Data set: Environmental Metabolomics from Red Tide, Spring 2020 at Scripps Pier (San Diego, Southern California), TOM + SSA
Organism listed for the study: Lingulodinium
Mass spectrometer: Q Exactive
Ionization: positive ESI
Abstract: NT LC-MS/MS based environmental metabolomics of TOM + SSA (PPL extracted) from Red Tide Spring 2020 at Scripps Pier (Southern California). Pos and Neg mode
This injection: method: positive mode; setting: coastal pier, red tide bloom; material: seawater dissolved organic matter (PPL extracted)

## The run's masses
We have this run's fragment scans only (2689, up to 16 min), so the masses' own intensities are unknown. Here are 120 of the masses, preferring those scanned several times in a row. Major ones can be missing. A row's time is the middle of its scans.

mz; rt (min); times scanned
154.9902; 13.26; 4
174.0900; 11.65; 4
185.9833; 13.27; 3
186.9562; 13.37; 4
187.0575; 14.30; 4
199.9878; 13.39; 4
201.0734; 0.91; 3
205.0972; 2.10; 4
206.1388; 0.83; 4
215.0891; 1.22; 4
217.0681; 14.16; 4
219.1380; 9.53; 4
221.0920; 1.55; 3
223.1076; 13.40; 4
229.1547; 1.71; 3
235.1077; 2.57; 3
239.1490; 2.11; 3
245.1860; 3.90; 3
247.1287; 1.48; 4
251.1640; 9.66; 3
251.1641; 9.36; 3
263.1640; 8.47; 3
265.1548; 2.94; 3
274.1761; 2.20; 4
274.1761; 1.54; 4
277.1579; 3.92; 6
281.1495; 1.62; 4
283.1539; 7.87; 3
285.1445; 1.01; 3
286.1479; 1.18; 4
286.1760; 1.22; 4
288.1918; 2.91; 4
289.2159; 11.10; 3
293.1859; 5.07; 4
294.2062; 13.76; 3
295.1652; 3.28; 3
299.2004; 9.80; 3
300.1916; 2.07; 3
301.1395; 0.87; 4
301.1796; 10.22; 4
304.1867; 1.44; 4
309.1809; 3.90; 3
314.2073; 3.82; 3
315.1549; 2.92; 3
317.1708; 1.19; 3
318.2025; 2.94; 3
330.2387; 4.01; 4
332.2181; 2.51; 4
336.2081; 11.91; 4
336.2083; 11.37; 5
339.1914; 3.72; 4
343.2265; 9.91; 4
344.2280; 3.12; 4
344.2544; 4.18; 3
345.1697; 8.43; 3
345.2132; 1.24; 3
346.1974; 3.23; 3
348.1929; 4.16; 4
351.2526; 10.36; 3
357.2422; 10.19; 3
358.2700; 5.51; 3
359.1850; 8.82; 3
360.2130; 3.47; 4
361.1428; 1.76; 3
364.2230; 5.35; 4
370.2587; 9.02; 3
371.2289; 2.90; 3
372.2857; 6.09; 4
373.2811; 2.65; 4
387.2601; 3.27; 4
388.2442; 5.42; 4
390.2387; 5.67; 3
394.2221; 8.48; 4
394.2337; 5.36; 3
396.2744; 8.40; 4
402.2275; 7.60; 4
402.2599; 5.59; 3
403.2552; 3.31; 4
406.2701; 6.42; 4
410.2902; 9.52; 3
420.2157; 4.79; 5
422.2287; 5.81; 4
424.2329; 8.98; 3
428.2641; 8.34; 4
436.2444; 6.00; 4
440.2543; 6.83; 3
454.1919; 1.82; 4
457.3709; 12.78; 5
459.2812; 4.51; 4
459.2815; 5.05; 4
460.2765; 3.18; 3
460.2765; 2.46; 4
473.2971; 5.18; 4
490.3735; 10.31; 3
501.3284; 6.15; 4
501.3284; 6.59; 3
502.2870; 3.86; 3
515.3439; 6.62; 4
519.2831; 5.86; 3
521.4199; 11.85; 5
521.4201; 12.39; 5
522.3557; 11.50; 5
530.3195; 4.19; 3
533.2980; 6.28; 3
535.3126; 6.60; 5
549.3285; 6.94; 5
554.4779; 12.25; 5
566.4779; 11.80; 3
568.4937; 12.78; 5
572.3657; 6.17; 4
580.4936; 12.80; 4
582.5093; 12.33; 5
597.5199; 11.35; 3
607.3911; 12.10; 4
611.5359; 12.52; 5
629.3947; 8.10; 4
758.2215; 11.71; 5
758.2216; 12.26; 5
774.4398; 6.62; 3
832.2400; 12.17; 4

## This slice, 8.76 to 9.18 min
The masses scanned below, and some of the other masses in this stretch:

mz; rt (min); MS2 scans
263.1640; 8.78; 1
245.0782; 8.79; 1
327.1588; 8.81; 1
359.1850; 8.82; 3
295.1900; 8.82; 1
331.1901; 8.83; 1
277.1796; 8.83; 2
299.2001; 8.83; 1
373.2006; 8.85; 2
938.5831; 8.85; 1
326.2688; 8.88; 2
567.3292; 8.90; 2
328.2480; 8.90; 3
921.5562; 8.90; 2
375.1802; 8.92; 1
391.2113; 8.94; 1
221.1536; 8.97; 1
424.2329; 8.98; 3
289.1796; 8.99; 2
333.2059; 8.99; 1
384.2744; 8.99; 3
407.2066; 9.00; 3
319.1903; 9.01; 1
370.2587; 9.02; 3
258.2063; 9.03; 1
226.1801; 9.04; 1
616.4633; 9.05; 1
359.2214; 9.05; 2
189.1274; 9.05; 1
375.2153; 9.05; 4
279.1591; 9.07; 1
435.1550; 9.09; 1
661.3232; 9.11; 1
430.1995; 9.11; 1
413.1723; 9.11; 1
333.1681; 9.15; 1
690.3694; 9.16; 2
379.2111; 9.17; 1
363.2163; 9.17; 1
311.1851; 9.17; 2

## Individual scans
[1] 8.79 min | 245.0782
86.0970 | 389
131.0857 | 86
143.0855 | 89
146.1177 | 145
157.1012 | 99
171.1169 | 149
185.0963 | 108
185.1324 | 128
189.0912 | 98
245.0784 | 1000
Fragments with one fitting formula: 143.0855 C11H11+, 131.0857 C10H11+, 86.0970 C5H12N+. Possible markers: 86.0970 (leucine or isoleucine immonium).

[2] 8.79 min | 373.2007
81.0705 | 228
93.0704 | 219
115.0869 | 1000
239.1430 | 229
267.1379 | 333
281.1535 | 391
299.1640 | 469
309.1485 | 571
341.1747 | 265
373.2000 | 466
Composition C22H29O5+; not identified further.
Fragment ions:
- 81.0705: C6H9+
- 93.0704: C7H9+
- 239.1430: C17H19O+ (loss of C5H10O4)
- 267.1379: C18H19O2+ (loss of C4H10O3)
- 281.1535: C19H21O2+ (loss of C3H8O3)
- 299.1640: C19H23O3+ (loss of C3H6O2)
- 309.1485: C20H21O3+
- 341.1747: C21H25O4+ (loss of CH4O)
- 373.2000: C22H29O5+ precursor

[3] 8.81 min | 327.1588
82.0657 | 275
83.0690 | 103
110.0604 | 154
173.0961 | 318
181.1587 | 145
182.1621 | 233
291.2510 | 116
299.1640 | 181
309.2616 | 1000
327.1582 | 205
Composition C20H23O4+; not identified further. Possibly formed in the source. Much of the strong signal is not assigned to this ion.

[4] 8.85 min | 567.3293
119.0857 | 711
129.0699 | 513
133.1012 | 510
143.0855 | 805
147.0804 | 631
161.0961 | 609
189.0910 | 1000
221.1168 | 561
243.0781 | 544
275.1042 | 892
Fragments with one fitting formula: 143.0855 C11H11+, 133.1012 C10H13+, 129.0699 C10H9+, 119.0857 C9H11+.

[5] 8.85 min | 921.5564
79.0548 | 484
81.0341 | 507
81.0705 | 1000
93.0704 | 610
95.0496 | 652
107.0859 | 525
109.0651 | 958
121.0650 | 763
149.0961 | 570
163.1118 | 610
Best ion formula, uncertain: C50H81O15+.
Fragment ions:
- 79.0548: C6H7+
- 81.0341: C5H5O+
- 81.0705: C6H9+
- 93.0704: C7H9+
- 95.0496: C6H7O+
- 107.0859: C8H11+
- 109.0651: C7H9O+
- 121.0650: C8H9O+
- 149.0961: C10H13O+
- 163.1118: C11H15O+

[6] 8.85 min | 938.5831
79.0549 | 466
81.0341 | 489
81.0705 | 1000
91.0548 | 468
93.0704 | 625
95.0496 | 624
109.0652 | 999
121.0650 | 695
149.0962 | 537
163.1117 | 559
Ion C50H84NO15+, likely [M+NH4]+ of C50H80O15; structure open.
Fragment ions:
- 79.0549: C6H7+
- 81.0341: C5H5O+
- 81.0705: C6H9+
- 91.0548: C7H7+
- 93.0704: C7H9+
- 95.0496: C6H7O+
- 109.0652: C7H9O+
- 121.0650: C8H9O+
- 149.0962: C10H13O+
- 163.1117: C11H15O+

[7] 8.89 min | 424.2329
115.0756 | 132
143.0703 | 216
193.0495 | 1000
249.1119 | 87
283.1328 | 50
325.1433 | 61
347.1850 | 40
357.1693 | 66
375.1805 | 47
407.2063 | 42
Ion C22H34NO7+, likely [M+NH4]+ of C22H30O7; structure open.
Fragment ions:
- 115.0756: C6H11O2+
- 143.0703: C7H11O3+
- 193.0495: C10H9O4+
- 249.1119: C14H17O4+ (loss of C8H17NO3)
- 325.1433: C20H21O4+
- 347.1850: C20H27O5+ (loss of C2H7NO2)
- 357.1693: C21H25O5+
- 375.1805: C21H27O6+
- 407.2063: C22H31O7+ (loss of NH3)

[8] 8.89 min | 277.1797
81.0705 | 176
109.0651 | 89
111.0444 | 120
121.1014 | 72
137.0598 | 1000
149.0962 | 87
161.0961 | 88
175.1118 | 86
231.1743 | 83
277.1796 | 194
Composition C17H25O3+; not identified further.
Fragment ions:
- 81.0705: C6H9+ (loss of C11H16O3)
- 109.0651: C7H9O+ (loss of C10H16O2)
- 111.0444: C6H7O2+ (loss of C11H18O)
- 121.1014: C9H13+ (loss of C8H12O3)
- 137.0598: C8H9O2+ (loss of C9H16O)
- 149.0962: C10H13O+ (loss of C7H12O2)
- 161.0961: C11H13O+ (loss of C6H12O2)
- 175.1118: C12H15O+ (loss of C5H10O2)
- 231.1743: C16H23O+ (loss of CH2O2)
- 277.1796: C17H25O3+ precursor

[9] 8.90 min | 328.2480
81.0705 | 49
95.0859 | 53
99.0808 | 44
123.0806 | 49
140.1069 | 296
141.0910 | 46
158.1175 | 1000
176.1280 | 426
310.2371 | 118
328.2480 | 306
Level 3: C18H33NO4 | [M+H]+ | C1(O)CC(=O)OC(C)CCCCCCCC(=O)NC1CC(C)C or isomer.
Fragment ions:
- 123.0806: C8H11O+
- 140.1069: C8H14NO+ (loss of C10H20O3)
- 158.1175: C8H16NO2+ (loss of C10H18O2)
- 176.1280: C8H18NO3+ (loss of C10H16O)
- 310.2371: C18H32NO3+ (loss of H2O)
- 328.2480: C18H34NO4+ precursor

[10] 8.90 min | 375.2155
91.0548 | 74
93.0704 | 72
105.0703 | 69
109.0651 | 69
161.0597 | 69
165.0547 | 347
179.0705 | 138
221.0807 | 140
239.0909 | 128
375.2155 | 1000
Best ion formula, uncertain: C22H31O5+.
Fragment ions:
- 91.0548: C7H7+
- 93.0704: C7H9+
- 105.0703: C8H9+
- 109.0651: C7H9O+
- 161.0597: C10H9O2+
- 165.0547: C9H9O3+
- 179.0705: C10H11O3+ (loss of C12H20O2)
- 221.0807: C12H13O4+ (loss of C10H18O)
- 239.0909: C12H15O5+ (loss of C10H16)
- 375.2155: C22H31O5+ precursor

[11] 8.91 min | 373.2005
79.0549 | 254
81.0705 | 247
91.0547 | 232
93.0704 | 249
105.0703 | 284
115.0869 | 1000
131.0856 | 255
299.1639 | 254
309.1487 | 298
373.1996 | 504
Ion C22H29O5+, likely [M+H]+ of C22H28O5; structure open.
Fragment ions:
- 79.0549: C6H7+
- 81.0705: C6H9+
- 91.0547: C7H7+
- 93.0704: C7H9+
- 105.0703: C8H9+
- 131.0856: C10H11+
- 299.1639: C19H23O3+ (loss of C3H6O2)
- 309.1487: C20H21O3+
- 373.1996: C22H29O5+ precursor

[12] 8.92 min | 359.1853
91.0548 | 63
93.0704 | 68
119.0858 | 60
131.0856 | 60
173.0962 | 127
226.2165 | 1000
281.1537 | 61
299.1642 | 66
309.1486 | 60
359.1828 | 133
Composition C21H27O5+; not identified further. Much of the strong signal is not assigned to this ion.

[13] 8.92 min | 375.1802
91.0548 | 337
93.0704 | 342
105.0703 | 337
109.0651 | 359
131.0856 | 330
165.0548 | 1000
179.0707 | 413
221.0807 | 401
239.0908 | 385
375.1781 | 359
Ion C21H27O6+, likely [M+H]+ of C21H26O6; structure open.
Fragment ions:
- 91.0548: C7H7+
- 93.0704: C7H9+
- 105.0703: C8H9+
- 109.0651: C7H9O+
- 131.0856: C10H11+
- 165.0548: C9H9O3+
- 179.0707: C10H11O3+ (loss of C11H16O3)
- 221.0807: C12H13O4+ (loss of C9H14O2)
- 239.0908: C12H15O5+ (loss of C9H12O)
- 375.1781: C21H27O6+ precursor

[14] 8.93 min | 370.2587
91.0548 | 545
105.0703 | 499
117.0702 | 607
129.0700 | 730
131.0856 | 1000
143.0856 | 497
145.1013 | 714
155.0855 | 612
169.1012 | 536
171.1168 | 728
Ion C20H36NO5+, likely [M+NH4]+ of C20H32O5; structure open.
Fragment ions:
- 91.0548: C7H7+
- 105.0703: C8H9+
- 117.0702: C9H9+
- 129.0700: C10H9+
- 131.0856: C10H11+
- 143.0856: C11H11+
- 145.1013: C11H13+
- 155.0855: C12H11+
- 169.1012: C13H13+
- 171.1168: C13H15+

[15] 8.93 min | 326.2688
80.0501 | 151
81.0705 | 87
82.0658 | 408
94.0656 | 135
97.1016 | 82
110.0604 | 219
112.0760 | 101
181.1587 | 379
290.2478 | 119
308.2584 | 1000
Composition C19H36NO3+; not identified further.
Fragment ions:
- 80.0501: C5H6N+
- 81.0705: C6H9+
- 82.0658: C5H8N+
- 94.0656: C6H8N+
- 97.1016: C7H13+
- 110.0604: C6H8NO+
- 112.0760: C6H10NO+
- 181.1587: C12H21O+ (loss of C7H15NO2)
- 290.2478: C19H32NO+ (loss of 2 H2O)
- 308.2584: C19H34NO2+ (loss of H2O)

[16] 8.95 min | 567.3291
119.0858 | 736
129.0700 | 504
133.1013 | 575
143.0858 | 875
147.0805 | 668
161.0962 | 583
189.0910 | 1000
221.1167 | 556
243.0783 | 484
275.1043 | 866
Candidate ion formulas, none certain: C27H52O10P+ 0.45; C32H48NaO7+ 0.28. Fragments with one fitting formula: 143.0858 C11H11+, 133.1013 C10H13+, 129.0700 C10H9+, 119.0858 C9H11+.

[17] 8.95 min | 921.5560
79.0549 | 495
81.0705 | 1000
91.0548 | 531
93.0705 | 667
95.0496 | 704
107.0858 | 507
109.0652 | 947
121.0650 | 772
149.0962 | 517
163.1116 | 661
Elutes with scan 6, and together they fit one molecule, C50H80O15, as [M+NH4]+ there and [M+H]+ here. From this scan alone: Fragments with one fitting formula: 163.1116 C11H15O+, 149.0962 C10H13O+, 121.0650 C8H9O+, 109.0652 C7H9O+, 107.0858 C8H11+, 95.0496 C6H7O+, 93.0705 C7H9+, 91.0548 C7H7+, 81.0705 C6H9+. Possible markers: 91.0548 (benzyl or tropylium).

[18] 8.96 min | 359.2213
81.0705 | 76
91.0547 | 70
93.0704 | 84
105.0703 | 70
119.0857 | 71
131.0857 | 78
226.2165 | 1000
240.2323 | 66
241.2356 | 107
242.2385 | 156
Composition C22H31O4+; not identified further. This scan alone may not settle the call. Much of the strong signal is not assigned to this ion.

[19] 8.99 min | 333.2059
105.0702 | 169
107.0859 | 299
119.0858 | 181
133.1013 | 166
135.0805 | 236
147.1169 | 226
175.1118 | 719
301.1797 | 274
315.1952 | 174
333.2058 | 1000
Ion C20H29O4+, likely [M+H]+ of C20H28O4; structure open.
Fragment ions:
- 105.0702: C8H9+
- 107.0859: C8H11+
- 119.0858: C9H11+
- 133.1013: C10H13+
- 135.0805: C9H11O+ (loss of C11H18O3)
- 147.1169: C11H15+ (loss of C9H14O4)
- 175.1118: C12H15O+ (loss of C8H14O3)
- 301.1797: C19H25O3+ (loss of CH4O)
- 315.1952: C20H27O3+ (loss of H2O)
- 333.2058: C20H29O4+ precursor

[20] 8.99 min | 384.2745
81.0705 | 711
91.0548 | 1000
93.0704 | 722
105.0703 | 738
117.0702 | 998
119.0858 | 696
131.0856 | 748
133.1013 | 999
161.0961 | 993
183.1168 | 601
Composition C21H38NO5+; not identified further.
Fragment ions:
- 81.0705: C6H9+
- 91.0548: C7H7+
- 93.0704: C7H9+
- 105.0703: C8H9+
- 117.0702: C9H9+
- 119.0858: C9H11+
- 131.0856: C10H11+
- 133.1013: C10H13+
- 161.0961: C11H13O+
- 183.1168: C14H15+

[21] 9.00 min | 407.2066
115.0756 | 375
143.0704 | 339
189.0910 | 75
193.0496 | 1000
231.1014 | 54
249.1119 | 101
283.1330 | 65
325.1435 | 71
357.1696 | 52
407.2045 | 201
Elutes with scan 7, and together they fit one molecule, C22H30O7, as [M+NH4]+ there and [M+H]+ here. So this ion is probably C22H31O7+.
Fragment ions:
- 115.0756: C6H11O2+
- 143.0704: C7H11O3+
- 189.0910: C12H13O2+
- 193.0496: C10H9O4+
- 231.1014: C14H15O3+ (loss of C8H16O4)
- 249.1119: C14H17O4+ (loss of C8H14O3)
- 325.1435: C20H21O4+
- 357.1696: C21H25O5+
- 407.2045: C22H31O7+ precursor

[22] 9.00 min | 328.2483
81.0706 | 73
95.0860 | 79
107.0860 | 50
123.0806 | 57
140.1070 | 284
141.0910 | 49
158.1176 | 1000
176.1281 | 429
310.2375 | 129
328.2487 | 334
[M+H]+ of C18H33NO4; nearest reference CC(C)CC1NC(=O)CCCCCCCC(C)OC(=O)CC1O, or a close isomer.
Fragment ions:
- 107.0860: C8H11+
- 123.0806: C8H11O+
- 140.1070: C8H14NO+ (loss of C10H20O3)
- 158.1176: C8H16NO2+ (loss of C10H18O2)
- 176.1281: C8H18NO3+ (loss of C10H16O)
- 310.2375: C18H32NO3+ (loss of H2O)
- 328.2487: C18H34NO4+ precursor

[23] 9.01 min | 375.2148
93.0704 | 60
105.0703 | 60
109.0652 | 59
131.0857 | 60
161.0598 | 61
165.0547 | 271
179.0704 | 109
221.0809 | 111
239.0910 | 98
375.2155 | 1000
Ion C20H32NaO5+, likely [M+Na]+ of C20H32O5; structure open. Another ion of the same compound would help confirm this.
Fragment ions:
- 93.0704: C7H9+
- 105.0703: C8H9+
- 109.0652: C7H9O+
- 131.0857: C10H11+
- 161.0598: C10H9O2+
- 165.0547: C9H9O3+
- 179.0704: C10H11O3+ (loss of C10H21NaO2)
- 221.0809: C12H13O4+
- 239.0910: C12H15O5+ (loss of C8H17Na)
- 375.2155: C20H32NaO5+ precursor

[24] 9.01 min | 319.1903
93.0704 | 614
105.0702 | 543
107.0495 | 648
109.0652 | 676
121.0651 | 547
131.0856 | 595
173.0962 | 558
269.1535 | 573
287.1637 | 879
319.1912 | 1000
Composition C19H27O4+; not identified further.
Fragment ions:
- 93.0704: C7H9+
- 105.0702: C8H9+
- 107.0495: C7H7O+
- 109.0652: C7H9O+
- 121.0651: C8H9O+ (loss of C11H18O3)
- 131.0856: C10H11+ (loss of C9H16O4)
- 173.0962: C12H13O+ (loss of C7H14O3)
- 269.1535: C18H21O2+
- 287.1637: C18H23O3+ (loss of CH4O)
- 319.1912: C19H27O4+ precursor

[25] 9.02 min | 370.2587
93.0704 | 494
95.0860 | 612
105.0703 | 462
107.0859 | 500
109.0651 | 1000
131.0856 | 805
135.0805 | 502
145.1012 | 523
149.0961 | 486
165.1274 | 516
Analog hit: 7-hydroxy-1,4a-dimethyl-9-oxo-7-propan-2-yl-2,3,4,4b,5,6,10,10a-octahydrophenanthrene-1-carboxylic acid | CC(C)C1(O)C=C2C(=O)CC3C(C)(C(=O)O)CCCC3(C)C2CC1 | [M+NH4]+ | delta +18.0106 | +H2O. (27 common, 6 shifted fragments) That gives C20H36NO5+. The formula is firmer than the structure.
Fragment ions:
- 93.0704: C7H9+
- 95.0860: C7H11+
- 105.0703: C8H9+
- 107.0859: C8H11+
- 109.0651: C7H9O+
- 131.0856: C10H11+
- 135.0805: C9H11O+
- 145.1012: C11H13+
- 149.0961: C10H13O+
- 165.1274: C11H17O+

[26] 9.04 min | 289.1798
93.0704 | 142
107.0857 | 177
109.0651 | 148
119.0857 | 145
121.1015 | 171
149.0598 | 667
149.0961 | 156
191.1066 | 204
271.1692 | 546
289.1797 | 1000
Ion C18H25O3+, likely [M+H]+ of C18H24O3; structure open.
Fragment ions:
- 93.0704: C7H9+ (loss of C11H16O3)
- 107.0857: C8H11+ (loss of C10H14O3)
- 109.0651: C7H9O+ (loss of C11H16O2)
- 119.0857: C9H11+ (loss of C9H14O3)
- 121.1015: C9H13+ (loss of C9H12O3)
- 149.0598: C9H9O2+ (loss of C9H16O)
- 149.0961: C10H13O+ (loss of C8H12O2)
- 191.1066: C12H15O2+ (loss of C6H10O)
- 271.1692: C18H23O2+ (loss of H2O)
- 289.1797: C18H25O3+ precursor

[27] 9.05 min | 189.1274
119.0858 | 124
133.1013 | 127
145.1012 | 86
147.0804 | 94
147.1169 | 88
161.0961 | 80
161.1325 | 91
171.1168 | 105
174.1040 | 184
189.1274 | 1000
Composition C13H17O+; not identified further.
Fragment ions:
- 119.0858: C9H11+ (loss of C4H6O)
- 133.1013: C10H13+ (loss of C3H4O)
- 145.1012: C11H13+ (loss of C2H4O)
- 147.0804: C10H11O+ (loss of C3H6)
- 147.1169: C11H15+ (loss of C2H2O)
- 161.0961: C11H13O+ (loss of C2H4)
- 161.1325: C12H17+ (loss of CO)
- 171.1168: C13H15+ (loss of H2O)
- 174.1040: C12H14O+•
- 189.1274: C13H17O+ precursor

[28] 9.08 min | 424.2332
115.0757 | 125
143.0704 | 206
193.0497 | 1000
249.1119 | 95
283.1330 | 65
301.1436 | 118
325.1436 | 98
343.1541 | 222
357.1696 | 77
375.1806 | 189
Ion C22H34NO7+, likely [M+NH4]+ of C22H30O7; structure open.
Fragment ions:
- 115.0757: C6H11O2+
- 143.0704: C7H11O3+
- 193.0497: C10H9O4+
- 249.1119: C14H17O4+ (loss of C8H17NO3)
- 325.1436: C20H21O4+
- 343.1541: C20H23O5+
- 357.1696: C21H25O5+
- 375.1806: C21H27O6+

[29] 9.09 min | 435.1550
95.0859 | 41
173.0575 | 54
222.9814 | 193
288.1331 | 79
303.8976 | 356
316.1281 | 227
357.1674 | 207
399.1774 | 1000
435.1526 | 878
Ion C21H29ClNaO6+, likely [M+Na]+ of C21H29ClO6; structure open.
Fragment ions:
- 95.0859: C7H11+
- 173.0575: C9H10NaO2+
- 316.1281: C16H21NaO5+•
- 357.1674: C19H26NaO5+ (loss of C2H3ClO)
- 399.1774: C21H28NaO6+ (loss of HCl)
- 435.1526: C21H29ClNaO6+ precursor

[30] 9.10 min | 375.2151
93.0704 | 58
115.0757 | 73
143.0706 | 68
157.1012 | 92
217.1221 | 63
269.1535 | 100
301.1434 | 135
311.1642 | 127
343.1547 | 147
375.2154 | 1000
Composition C22H31O5+; not identified further.
Fragment ions:
- 93.0704: C7H9+
- 115.0757: C6H11O2+
- 143.0706: C7H11O3+
- 157.1012: C12H13+
- 217.1221: C14H17O2+ (loss of C8H14O3)
- 269.1535: C18H21O2+ (loss of C4H10O3)
- 301.1434: C18H21O4+ (loss of C4H10O)
- 311.1642: C20H23O3+
- 375.2154: C22H31O5+ precursor

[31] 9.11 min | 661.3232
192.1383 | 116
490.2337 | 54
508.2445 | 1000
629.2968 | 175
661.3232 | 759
Best ion formula, uncertain: C36H45N4O8+.
Fragment ions:
- 192.1383: C12H18NO+
- 490.2337: C28H32N3O5+ (loss of C8H13NO3)
- 508.2445: C28H34N3O6+ (loss of C8H11NO2)
- 629.2968: C35H41N4O7+ (loss of CH4O)
- 661.3232: C36H45N4O8+ precursor

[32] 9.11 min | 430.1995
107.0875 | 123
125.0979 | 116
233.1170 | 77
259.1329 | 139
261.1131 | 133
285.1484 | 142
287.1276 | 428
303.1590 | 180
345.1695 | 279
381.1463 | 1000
Comes out with scan 29, and together they fit one molecule, C21H29ClO6, as [M+Na]+ there and [M+NH4]+ here. The ion is then C21H33ClNO6+.
Fragment ions:
- 233.1170: C14H17O3+ (loss of C7H16ClNO3)
- 285.1484: C18H21O3+
- 303.1590: C18H23O4+
- 381.1463: C20H26ClO5+

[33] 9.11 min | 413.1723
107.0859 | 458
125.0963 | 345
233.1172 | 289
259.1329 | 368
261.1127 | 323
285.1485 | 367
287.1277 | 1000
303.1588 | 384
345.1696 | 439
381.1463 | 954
Elutes with scan 29, and together they fit one molecule, C21H29ClO6, as [M+Na]+ there and [M+H]+ here. From this scan alone: Candidate ion formulas, none certain: C20H30O7P+ 0.79; C25H26NaO4+ 0.09. The first would be C20H29O7P as [M+H]+. Under C20H30O7P+: peaks explained: 381.1463 C19H26O6P+, 303.1588 C18H23O4+, 287.1277 C17H19O4+, 285.1485 C18H21O3+, 261.1127 C15H17O4+, 259.1329 C16H19O3+, 233.1172 C14H17O3+, 125.0963 C8H13O+, 107.0859 C8H11+. Losses from the precursor: CH4O to 381.1463.

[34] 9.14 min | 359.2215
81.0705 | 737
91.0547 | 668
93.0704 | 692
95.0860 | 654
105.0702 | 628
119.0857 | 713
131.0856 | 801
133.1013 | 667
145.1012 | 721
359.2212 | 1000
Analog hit: FA 20:5;O | [M+H-H2O]+ | delta +58.0055 | +C2H2O2. (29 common, 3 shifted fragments) Ion formula C22H31O4+. The scaffold is a hypothesis.
Fragment ions:
- 81.0705: C6H9+
- 91.0547: C7H7+
- 93.0704: C7H9+
- 95.0860: C7H11+
- 105.0702: C8H9+
- 119.0857: C9H11+
- 131.0856: C10H11+
- 133.1013: C10H13+
- 145.1012: C11H13+
- 359.2212: C22H31O4+ precursor

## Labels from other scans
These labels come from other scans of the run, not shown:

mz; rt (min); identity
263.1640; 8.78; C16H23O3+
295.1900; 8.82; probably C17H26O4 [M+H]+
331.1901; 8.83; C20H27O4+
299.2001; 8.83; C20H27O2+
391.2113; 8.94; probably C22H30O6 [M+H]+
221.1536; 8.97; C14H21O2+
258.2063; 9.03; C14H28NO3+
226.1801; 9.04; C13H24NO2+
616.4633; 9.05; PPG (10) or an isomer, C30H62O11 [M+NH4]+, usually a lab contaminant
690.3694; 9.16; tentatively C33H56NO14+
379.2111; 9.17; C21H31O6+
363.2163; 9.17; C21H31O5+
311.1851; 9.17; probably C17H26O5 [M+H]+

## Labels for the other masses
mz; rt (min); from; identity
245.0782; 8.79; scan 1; unknown
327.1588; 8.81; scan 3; probably C20H23O4+ (the spectrum may be mixed)
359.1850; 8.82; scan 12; probably C21H27O5+ (the spectrum may be mixed)
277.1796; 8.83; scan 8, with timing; probably [M+H-H2O]+ of the molecule that gives 295.1900 (C17H26O4)
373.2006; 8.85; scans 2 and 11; probably C22H28O5 [M+H]+
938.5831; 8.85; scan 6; probably C50H80O15 [M+NH4]+
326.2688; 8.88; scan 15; C19H36NO3+
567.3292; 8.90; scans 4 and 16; unknown
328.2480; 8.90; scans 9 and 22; tentatively CC(C)CC1NC(=O)CCCCCCCC(C)OC(=O)CC1O or an isomer, C18H33NO4 [M+H]+
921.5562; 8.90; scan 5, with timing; probably [M+H]+ of the molecule that gives 938.5831 (C50H80O15)
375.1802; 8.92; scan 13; probably C21H26O6 [M+H]+
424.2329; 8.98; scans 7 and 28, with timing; probably [M+NH4]+ of the molecule that gives 407.2066 (C22H30O7)
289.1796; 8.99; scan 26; probably C18H24O3 [M+H]+
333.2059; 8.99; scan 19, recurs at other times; probably C20H28O4 [M+H]+ (perhaps background, or a peak's tail)
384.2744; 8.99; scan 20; C21H38NO5+
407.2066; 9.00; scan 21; probably C22H30O7 [M+H]+
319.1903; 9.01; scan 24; C19H27O4+
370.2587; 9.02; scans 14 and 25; probably C20H32O5 [M+NH4]+
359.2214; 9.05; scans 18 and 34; probably C22H31O4+ (the spectrum may be mixed)
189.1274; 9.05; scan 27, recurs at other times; C13H17O+ (perhaps background, or a peak's tail)
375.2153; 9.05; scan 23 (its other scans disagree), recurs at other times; probably C20H32O5 [M+Na]+ (perhaps background, or a peak's tail)
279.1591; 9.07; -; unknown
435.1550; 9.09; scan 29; probably C21H29ClO6 [M+Na]+
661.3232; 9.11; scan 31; tentatively C36H45N4O8+
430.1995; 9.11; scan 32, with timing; probably [M+NH4]+ of the molecule that gives 435.1550 (C21H29ClO6)
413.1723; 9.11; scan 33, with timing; probably [M+H]+ of the molecule that gives 435.1550 (C21H29ClO6)
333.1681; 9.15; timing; probably [M+Na]+ of the molecule that gives 311.1851 (C17H26O5)

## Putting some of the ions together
- At 8.82 min, 2 masses probably come from one molecule, C17H26O4: 295.1900 [M+H]+ and 277.1796 [M+H-H2O]+.
- At 8.85 min, 2 masses probably come from one molecule, C50H80O15: 938.5831 [M+NH4]+ and 921.5562 [M+H]+.
- At 9.00 min, 2 masses probably come from one molecule, C22H30O7: 407.2066 [M+H]+ and 424.2329 [M+NH4]+.
- At 9.09 min, 3 masses probably come from one molecule, C21H29ClO6: 435.1550 [M+Na]+, 413.1723 [M+H]+ and 430.1995 [M+NH4]+.
- At 9.17 min, 2 masses probably come from one molecule, C17H26O5: 311.1851 [M+H]+ and 333.1681 [M+Na]+.